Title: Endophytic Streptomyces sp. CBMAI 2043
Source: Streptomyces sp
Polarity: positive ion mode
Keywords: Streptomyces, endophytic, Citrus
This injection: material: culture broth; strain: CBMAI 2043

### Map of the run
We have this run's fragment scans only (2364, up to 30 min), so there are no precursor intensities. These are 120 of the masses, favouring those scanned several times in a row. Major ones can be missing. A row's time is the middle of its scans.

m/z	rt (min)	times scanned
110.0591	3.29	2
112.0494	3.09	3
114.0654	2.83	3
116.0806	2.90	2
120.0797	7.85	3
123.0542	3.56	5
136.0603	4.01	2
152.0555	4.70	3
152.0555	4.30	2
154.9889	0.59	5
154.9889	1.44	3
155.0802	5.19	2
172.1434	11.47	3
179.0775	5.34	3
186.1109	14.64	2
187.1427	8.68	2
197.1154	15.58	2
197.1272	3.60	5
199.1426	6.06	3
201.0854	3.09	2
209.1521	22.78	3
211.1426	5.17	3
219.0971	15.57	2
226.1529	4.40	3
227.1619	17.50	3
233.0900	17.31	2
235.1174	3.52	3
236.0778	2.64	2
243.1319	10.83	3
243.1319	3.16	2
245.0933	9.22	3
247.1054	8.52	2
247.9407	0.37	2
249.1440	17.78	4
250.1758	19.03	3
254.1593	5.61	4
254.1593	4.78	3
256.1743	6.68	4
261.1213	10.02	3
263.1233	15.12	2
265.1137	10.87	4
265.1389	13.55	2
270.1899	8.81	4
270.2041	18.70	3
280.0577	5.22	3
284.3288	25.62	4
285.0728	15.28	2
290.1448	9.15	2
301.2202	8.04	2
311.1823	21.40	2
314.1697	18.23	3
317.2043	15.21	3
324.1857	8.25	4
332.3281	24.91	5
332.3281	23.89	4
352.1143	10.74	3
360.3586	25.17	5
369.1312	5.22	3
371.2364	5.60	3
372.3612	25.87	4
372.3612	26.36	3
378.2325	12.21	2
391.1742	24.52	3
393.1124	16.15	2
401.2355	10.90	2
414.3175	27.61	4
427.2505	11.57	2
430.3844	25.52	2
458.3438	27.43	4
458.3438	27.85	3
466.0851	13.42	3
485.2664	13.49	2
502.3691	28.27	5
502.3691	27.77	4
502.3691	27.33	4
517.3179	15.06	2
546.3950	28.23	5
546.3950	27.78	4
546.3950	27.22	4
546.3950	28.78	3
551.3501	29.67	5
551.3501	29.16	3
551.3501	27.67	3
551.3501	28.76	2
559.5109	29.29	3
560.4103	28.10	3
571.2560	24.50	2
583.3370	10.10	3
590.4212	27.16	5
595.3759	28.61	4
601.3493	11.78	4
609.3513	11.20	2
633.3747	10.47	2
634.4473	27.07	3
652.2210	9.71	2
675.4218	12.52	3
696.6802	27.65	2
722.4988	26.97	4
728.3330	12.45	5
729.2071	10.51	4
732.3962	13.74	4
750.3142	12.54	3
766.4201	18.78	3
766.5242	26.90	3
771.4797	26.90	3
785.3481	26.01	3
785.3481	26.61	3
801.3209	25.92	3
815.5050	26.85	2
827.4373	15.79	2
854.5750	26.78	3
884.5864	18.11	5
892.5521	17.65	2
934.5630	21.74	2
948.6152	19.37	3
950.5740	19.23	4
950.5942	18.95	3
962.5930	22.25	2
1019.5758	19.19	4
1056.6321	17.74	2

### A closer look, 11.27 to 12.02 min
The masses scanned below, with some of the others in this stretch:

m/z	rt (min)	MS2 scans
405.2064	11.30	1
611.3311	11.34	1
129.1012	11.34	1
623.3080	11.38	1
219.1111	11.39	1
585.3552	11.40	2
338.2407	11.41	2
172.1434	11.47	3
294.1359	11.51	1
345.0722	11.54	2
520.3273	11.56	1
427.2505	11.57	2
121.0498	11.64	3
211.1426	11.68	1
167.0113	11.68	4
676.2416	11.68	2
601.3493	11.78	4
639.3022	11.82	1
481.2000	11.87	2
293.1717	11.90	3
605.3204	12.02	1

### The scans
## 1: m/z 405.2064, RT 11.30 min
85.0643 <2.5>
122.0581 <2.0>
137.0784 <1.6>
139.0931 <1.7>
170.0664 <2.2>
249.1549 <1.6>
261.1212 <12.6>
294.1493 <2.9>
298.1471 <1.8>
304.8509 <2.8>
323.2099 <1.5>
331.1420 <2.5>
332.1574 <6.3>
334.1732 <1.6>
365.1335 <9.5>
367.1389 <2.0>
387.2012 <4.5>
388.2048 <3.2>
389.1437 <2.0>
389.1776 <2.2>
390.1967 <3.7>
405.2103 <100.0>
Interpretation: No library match. No confident formula. Losses from the precursor: H2O to 387.2012.

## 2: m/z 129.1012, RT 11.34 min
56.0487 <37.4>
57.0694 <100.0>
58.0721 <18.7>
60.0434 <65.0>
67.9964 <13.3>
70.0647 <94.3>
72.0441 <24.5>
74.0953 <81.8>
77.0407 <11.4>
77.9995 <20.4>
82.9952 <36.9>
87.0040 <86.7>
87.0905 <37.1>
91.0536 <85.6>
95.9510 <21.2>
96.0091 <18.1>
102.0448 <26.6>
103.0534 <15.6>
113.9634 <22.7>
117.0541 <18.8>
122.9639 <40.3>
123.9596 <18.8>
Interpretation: Likely formula C6H12N2O ([M+H]+, ion C6H13N2O+). Much of the strong signal is not assigned to this ion.

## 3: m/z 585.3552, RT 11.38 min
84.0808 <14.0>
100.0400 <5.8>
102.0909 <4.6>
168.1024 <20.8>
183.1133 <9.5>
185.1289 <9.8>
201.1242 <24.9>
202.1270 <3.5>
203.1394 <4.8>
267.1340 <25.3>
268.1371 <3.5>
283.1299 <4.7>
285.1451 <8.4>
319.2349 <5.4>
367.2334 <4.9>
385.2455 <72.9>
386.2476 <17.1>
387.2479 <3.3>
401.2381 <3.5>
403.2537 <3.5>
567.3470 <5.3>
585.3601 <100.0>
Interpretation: [M+H]+ of dehydroxynocardamine (C27H48N6O8); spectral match. O=C1CCC(=O)N(O)CCCCCNC(=O)CCC(=O)N(O)CCCCCNC(=O)CCC(=O)NCCCCCN1. Class: Macrolactams.
Annotated peaks: 84.0808 = C5H10N+; 100.0400 = C4H6NO2+; 102.0909 = C5H12NO+; 168.1024 = C9H14NO2+; 183.1133 = C9H15N2O2+; 185.1289 = C9H17N2O2+; 201.1242 = C9H17N2O3+; 203.1394 = C9H19N2O3+; 267.1340 = C13H19N2O4+; 319.2349 = C14H31N4O4+; 385.2455 = C18H33N4O5+; 585.3601 = precursor

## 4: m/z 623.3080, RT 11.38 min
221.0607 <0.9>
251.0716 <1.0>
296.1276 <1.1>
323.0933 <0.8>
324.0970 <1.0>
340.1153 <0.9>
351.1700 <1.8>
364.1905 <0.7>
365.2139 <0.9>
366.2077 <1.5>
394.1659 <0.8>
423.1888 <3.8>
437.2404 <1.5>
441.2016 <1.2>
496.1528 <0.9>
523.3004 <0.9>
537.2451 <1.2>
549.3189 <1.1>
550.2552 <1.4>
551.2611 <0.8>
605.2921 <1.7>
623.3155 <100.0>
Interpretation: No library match. No confident formula.

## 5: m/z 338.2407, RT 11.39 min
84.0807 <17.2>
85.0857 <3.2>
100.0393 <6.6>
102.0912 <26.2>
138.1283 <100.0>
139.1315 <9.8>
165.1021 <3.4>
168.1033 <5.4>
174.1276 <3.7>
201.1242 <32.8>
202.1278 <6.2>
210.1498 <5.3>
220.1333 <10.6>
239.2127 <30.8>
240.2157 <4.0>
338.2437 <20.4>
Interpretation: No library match. Ranked ion formulas (unconfirmed): C18H32N3O3+, score 0.70. Top candidate: [M+H]+ of C18H31N3O3. Assuming C18H32N3O3+: assigned product ions: 239.2127 C14H27N2O+, 220.1333 C13H18NO2+, 210.1498 C12H20NO2+, 201.1242 C9H17N2O3+, 138.1283 C9H16N+, 102.0912 C5H12NO+, 100.0393 C4H6NO2+, 84.0807 C5H10N+.

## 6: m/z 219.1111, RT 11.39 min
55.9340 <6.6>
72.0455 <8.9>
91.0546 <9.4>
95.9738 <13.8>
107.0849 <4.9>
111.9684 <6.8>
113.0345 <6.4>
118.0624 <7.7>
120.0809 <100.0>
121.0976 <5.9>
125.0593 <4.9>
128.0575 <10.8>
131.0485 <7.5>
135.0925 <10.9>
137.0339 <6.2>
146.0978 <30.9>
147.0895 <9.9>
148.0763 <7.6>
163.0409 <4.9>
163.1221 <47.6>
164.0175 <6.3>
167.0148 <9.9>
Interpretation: Likely formula C12H14N2O2 ([M+H]+, ion C12H15N2O2+). Confidence 0.87.
Annotated peaks: 91.0546 = C7H7+; 107.0849 = C8H11+; 113.0345 = C4H5N2O2+; 120.0809 = C8H10N+ loss of C4H5NO2; 125.0593 = C7H9O2+ loss of C5H6N2; 131.0485 = C9H7O+ loss of C3H8N2O; 135.0925 = C8H11N2+ loss of C4H4O2; 137.0339 = C6H5N2O2+ loss of C6H10; 148.0763 = C9H10NO+ loss of C3H5NO

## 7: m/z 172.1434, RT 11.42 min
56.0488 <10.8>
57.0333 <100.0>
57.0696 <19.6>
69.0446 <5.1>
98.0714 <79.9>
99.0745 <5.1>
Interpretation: Likely formula C8H17N3O ([M+H]+, ion C8H18N3O+). Confidence 0.71.
Annotated peaks: 56.0488 = C3H6N+; 57.0333 = C3H5O+; 57.0696 = C4H9+; 69.0446 = C3H5N2+; 98.0714 = C4H8N3+ loss of C4H10O

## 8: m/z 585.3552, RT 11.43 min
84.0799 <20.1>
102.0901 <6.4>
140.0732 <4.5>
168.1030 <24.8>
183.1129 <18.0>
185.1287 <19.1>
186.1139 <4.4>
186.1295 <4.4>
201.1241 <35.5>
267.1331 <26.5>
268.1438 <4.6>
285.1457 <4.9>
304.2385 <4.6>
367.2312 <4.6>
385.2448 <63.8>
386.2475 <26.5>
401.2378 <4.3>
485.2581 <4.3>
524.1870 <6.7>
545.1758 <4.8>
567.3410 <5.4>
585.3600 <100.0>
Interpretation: Formula C27H48N6O8, ion [M+H]+. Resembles dehydroxynocardamine (O=C1CCC(=O)NCCCCCN(O)C(=O)CCC(=O)NCCCCCN(O)C(=O)CCC(=O)NCCCCCN1) but not peak for peak; possibly an isomer. Compound class: Macrolactams.
Annotated peaks: 168.1030 = C9H14NO2+; 183.1129 = C9H15N2O2+; 185.1287 = C9H17N2O2+; 201.1241 = C9H17N2O3+; 367.2312 = C13H31N6O6+; 385.2448 = C18H33N4O5+; 401.2378 = C13H33N6O8+; 585.3600 = precursor

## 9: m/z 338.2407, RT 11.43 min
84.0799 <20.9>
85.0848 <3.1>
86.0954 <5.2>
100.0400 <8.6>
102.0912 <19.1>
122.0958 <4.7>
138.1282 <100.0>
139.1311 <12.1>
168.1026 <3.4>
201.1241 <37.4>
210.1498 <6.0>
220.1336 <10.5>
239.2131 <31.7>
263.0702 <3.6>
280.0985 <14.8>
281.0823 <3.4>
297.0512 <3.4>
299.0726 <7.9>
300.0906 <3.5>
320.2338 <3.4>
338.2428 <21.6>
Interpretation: Ion C18H32N3O3+; neutral C18H31N3O3, RDBE 5; structure open.
Annotated peaks: 84.0799 = C5H10N+; 100.0400 = C4H6NO2+; 102.0912 = C5H12NO+; 122.0958 = C8H12N+; 138.1282 = C9H16N+; 201.1241 = C9H17N2O3+; 210.1498 = C12H20NO2+; 220.1336 = C13H18NO2+; 239.2131 = C14H27N2O+ loss of C4H5NO2; 338.2428 = precursor

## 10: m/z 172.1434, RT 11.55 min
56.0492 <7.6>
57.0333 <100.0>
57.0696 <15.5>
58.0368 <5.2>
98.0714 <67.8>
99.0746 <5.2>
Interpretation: Likely formula C8H17N3O ([M+H]+, ion C8H18N3O+). Confidence 0.71.
Annotated peaks: 56.0492 = C3H6N+; 57.0333 = C3H5O+; 57.0696 = C4H9+; 98.0714 = C4H8N3+ loss of C4H10O

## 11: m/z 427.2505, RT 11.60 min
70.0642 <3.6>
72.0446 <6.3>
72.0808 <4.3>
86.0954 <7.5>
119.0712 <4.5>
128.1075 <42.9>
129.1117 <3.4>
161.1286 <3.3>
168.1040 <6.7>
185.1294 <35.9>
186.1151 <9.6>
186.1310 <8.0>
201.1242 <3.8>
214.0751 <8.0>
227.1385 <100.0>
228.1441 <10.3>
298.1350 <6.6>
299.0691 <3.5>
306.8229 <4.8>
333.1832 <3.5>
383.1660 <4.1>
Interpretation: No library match. No confident formula. Low-mass fragments fit 128.1075 C7H14NO+, 72.0446 C3H6NO+.

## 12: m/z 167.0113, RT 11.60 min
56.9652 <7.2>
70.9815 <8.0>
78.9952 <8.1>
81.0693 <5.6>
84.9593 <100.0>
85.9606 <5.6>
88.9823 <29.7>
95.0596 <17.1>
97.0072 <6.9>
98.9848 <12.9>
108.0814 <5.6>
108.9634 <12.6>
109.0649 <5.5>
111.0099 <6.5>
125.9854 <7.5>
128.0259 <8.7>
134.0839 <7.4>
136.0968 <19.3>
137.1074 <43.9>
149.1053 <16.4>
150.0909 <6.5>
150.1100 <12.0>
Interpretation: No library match. No confident formula.

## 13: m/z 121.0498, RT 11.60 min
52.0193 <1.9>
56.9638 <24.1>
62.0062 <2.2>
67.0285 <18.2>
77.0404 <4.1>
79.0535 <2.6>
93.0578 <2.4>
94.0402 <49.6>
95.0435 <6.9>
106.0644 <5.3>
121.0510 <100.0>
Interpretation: [M+H]+ of C5H4N4, probably Purine, c1ncc2nc[nH]c2n1. Confidence 0.70.
Candidates for C5H4N4 [M+H]+, with the chance of each: Purine, c1ncc2nc[nH]c2n1, p=70%; 2,4,7,8-tetrazabicyclo[4.2.1]nona-1(8),2,4,6(9)-tetraene, C1=NC=Nc2cc1[nH]n2, p=3%; something else, p=27%
Annotated peaks: 67.0285 = C3H3N2+ loss of C2H2N2; 94.0402 = C4H4N3+ loss of HCN; 121.0510 = precursor

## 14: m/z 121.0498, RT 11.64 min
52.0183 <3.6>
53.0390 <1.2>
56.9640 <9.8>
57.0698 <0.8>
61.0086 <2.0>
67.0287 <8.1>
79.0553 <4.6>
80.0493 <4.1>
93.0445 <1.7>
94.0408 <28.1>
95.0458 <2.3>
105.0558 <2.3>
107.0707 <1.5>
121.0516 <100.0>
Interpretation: [M+H]+ of C5H4N4, probably Purine, c1ncc2nc[nH]c2n1. Confidence 0.70.
Candidates for C5H4N4 [M+H]+, with the chance of each: Purine, c1ncc2nc[nH]c2n1, p=70%; 2,4,7,8-tetrazabicyclo[4.2.1]nona-1(8),2,4,6(9)-tetraene, C1=NC=Nc2cc1[nH]n2, p=3%; something else, p=27%
Annotated peaks: 52.0183 = C3H2N+ loss of C2H3N3; 67.0287 = C3H3N2+ loss of C2H2N2; 94.0408 = C4H4N3+ loss of HCN; 121.0516 = precursor

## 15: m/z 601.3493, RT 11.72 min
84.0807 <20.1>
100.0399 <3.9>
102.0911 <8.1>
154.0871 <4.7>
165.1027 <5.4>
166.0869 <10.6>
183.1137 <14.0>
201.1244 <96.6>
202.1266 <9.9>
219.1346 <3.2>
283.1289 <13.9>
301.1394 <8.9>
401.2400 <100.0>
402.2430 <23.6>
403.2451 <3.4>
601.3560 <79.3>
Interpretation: [M+H]+ of C27H48N6O9, probably deferrioxamine E, O=C1CCC(O)=NCCCCCN(O)C(=O)CCC(O)=NCCCCCN(O)C(=O)CCC(O)=NCCCCCN1O. Confidence 0.76. Class: Macrolactams.
Candidates for C27H48N6O9 [M+H]+, with the chance of each: deferrioxamine E, O=C1CCC(O)=NCCCCCN(O)C(=O)CCC(O)=NCCCCCN(O)C(=O)CCC(O)=NCCCCCN1O, p=76%; something else, p=24%
Annotated peaks: 84.0807 = C5H10N+; 102.0911 = C5H12NO+; 154.0871 = C8H12NO2+; 165.1027 = C9H13N2O+; 166.0869 = C9H12NO2+; 183.1137 = C9H15N2O2+; 201.1244 = C9H17N2O3+; 283.1289 = C13H19N2O5+; 301.1394 = C13H21N2O6+; 401.2400 = C18H33N4O6+; 601.3560 = precursor

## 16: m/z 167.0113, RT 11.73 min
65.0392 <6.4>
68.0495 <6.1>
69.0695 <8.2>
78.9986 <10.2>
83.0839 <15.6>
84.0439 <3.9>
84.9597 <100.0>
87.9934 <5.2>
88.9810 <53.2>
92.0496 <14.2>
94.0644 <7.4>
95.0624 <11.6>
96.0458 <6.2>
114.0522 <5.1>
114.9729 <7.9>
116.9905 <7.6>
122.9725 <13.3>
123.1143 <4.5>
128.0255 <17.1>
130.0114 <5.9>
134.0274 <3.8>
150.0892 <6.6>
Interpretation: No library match. No confident formula. Low-mass fragments fit 92.0496 C6H6N+.

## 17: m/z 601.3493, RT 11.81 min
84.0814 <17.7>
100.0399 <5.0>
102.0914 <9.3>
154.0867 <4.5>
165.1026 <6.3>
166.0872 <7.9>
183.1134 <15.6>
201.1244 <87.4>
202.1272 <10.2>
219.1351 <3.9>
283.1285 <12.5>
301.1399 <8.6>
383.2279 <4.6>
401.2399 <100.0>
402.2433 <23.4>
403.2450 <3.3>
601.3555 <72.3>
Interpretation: [M+H]+ of C27H48N6O9, probably deferrioxamine E, O=C1CCC(O)=NCCCCCN(O)C(=O)CCC(O)=NCCCCCN(O)C(=O)CCC(O)=NCCCCCN1O. Confidence 0.76. Class: Macrolactams.
Candidates for C27H48N6O9 [M+H]+, with the chance of each: deferrioxamine E, O=C1CCC(O)=NCCCCCN(O)C(=O)CCC(O)=NCCCCCN(O)C(=O)CCC(O)=NCCCCCN1O, p=76%; something else, p=24%
Annotated peaks: 84.0814 = C5H10N+; 100.0399 = C4H6NO2+; 102.0914 = C5H12NO+; 154.0867 = C8H12NO2+; 165.1026 = C9H13N2O+; 166.0872 = C9H12NO2+; 183.1134 = C9H15N2O2+; 201.1244 = C9H17N2O3+; 283.1285 = C13H19N2O5+; 401.2399 = C18H33N4O6+; 601.3555 = precursor

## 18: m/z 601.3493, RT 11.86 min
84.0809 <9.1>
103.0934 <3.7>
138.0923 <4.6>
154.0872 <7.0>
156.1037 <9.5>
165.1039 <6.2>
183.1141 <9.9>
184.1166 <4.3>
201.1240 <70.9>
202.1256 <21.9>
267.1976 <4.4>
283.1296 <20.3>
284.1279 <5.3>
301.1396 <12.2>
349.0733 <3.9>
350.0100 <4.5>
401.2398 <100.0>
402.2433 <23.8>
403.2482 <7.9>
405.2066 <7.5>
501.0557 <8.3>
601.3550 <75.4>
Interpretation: [M+H]+ of C27H48N6O9, probably deferrioxamine E, O=C1CCC(O)=NCCCCCN(O)C(=O)CCC(O)=NCCCCCN(O)C(=O)CCC(O)=NCCCCCN1O. Confidence 0.73. Class: Macrolactams.
Candidates for C27H48N6O9 [M+H]+, with the chance of each: deferrioxamine E, O=C1CCC(O)=NCCCCCN(O)C(=O)CCC(O)=NCCCCCN(O)C(=O)CCC(O)=NCCCCCN1O, p=73%; something else, p=27%
Annotated peaks: 84.0809 = C5H10N+; 138.0923 = C8H12NO+; 154.0872 = C8H12NO2+; 183.1141 = C9H15N2O2+; 201.1240 = C9H17N2O3+; 284.1279 = C17H18NO3+; 401.2398 = C18H33N4O6+; 601.3550 = precursor

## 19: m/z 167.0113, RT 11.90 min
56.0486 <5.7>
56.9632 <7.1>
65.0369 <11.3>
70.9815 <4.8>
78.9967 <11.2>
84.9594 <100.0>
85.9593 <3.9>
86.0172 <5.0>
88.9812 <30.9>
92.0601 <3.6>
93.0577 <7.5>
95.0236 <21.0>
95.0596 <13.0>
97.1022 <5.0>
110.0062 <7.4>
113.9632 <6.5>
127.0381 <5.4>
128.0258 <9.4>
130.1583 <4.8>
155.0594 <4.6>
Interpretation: Reads as inorganic or metal-containing ion. This scan alone may not settle the call. Confidence 0.78.

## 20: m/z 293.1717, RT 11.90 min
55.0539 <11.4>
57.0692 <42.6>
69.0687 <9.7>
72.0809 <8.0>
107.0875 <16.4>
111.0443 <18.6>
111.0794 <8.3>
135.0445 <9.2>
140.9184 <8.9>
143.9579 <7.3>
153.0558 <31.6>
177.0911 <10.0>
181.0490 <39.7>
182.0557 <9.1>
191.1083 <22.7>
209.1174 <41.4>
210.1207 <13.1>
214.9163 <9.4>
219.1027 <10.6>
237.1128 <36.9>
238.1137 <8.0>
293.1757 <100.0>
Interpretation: Best ion formula, uncertain: C17H25O4+. This scan alone may not settle the call. Confidence 0.79.
Annotated peaks: 55.0539 = C4H7+; 57.0692 = C4H9+; 111.0443 = C6H7O2+; 135.0445 = C8H7O2+; 153.0558 = C8H9O3+; 177.0911 = C11H13O2+; 181.0490 = C9H9O4+; 209.1174 = C12H17O3+ loss of C5H8O; 219.1027 = C13H15O3+ loss of C4H10O; 237.1128 = C13H17O4+ loss of C4H8; 293.1757 = precursor

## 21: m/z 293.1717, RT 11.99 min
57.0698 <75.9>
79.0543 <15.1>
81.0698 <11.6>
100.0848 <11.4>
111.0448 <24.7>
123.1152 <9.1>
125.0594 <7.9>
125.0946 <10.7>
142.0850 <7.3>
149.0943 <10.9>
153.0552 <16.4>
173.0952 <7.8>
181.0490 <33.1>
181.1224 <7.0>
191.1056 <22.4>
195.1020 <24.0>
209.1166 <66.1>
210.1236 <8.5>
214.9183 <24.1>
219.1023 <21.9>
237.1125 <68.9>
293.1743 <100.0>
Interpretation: Best ion formula, uncertain: C17H25O4+. This scan alone may not settle the call. Confidence 0.79.
Annotated peaks: 57.0698 = C4H9+; 79.0543 = C6H7+; 81.0698 = C6H9+; 111.0448 = C6H7O2+; 125.0594 = C7H9O2+; 153.0552 = C8H9O3+; 181.0490 = C9H9O4+; 181.1224 = C11H17O2+; 195.1020 = C11H15O3+ loss of C6H10O; 209.1166 = C12H17O3+ loss of C5H8O; 219.1023 = C13H15O3+ loss of C4H10O; 237.1125 = C13H17O4+ loss of C4H8; 293.1743 = precursor

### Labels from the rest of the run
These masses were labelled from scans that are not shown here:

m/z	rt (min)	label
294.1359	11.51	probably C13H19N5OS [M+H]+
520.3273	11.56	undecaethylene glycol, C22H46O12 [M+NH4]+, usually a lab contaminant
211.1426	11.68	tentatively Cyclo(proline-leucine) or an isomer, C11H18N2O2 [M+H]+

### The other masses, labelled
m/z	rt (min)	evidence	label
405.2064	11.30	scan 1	unlabelled
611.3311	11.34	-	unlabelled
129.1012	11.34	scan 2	probably C6H12N2O [M+H]+ (the spectrum may be mixed)
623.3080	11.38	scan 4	unlabelled
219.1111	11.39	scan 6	probably C12H14N2O2 [M+H]+
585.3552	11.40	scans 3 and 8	putatively dehydroxynocardamine, C27H48N6O8 [M+H]+
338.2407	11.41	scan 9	C18H32N3O3+
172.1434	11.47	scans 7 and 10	probably C8H17N3O [M+H]+
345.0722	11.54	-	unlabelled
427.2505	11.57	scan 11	unlabelled
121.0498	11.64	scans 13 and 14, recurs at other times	likely Purine, C5H4N4 [M+H]+ (perhaps background, or a peak's tail)
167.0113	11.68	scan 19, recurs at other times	probably an inorganic or metal-containing ion (perhaps background, or a peak's tail)
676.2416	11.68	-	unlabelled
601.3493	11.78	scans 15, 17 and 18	likely deferrioxamine E, C27H48N6O9 [M+H]+
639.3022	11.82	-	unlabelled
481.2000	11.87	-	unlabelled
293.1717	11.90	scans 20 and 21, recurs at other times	tentatively C17H25O4+ (perhaps background, or a peak's tail)
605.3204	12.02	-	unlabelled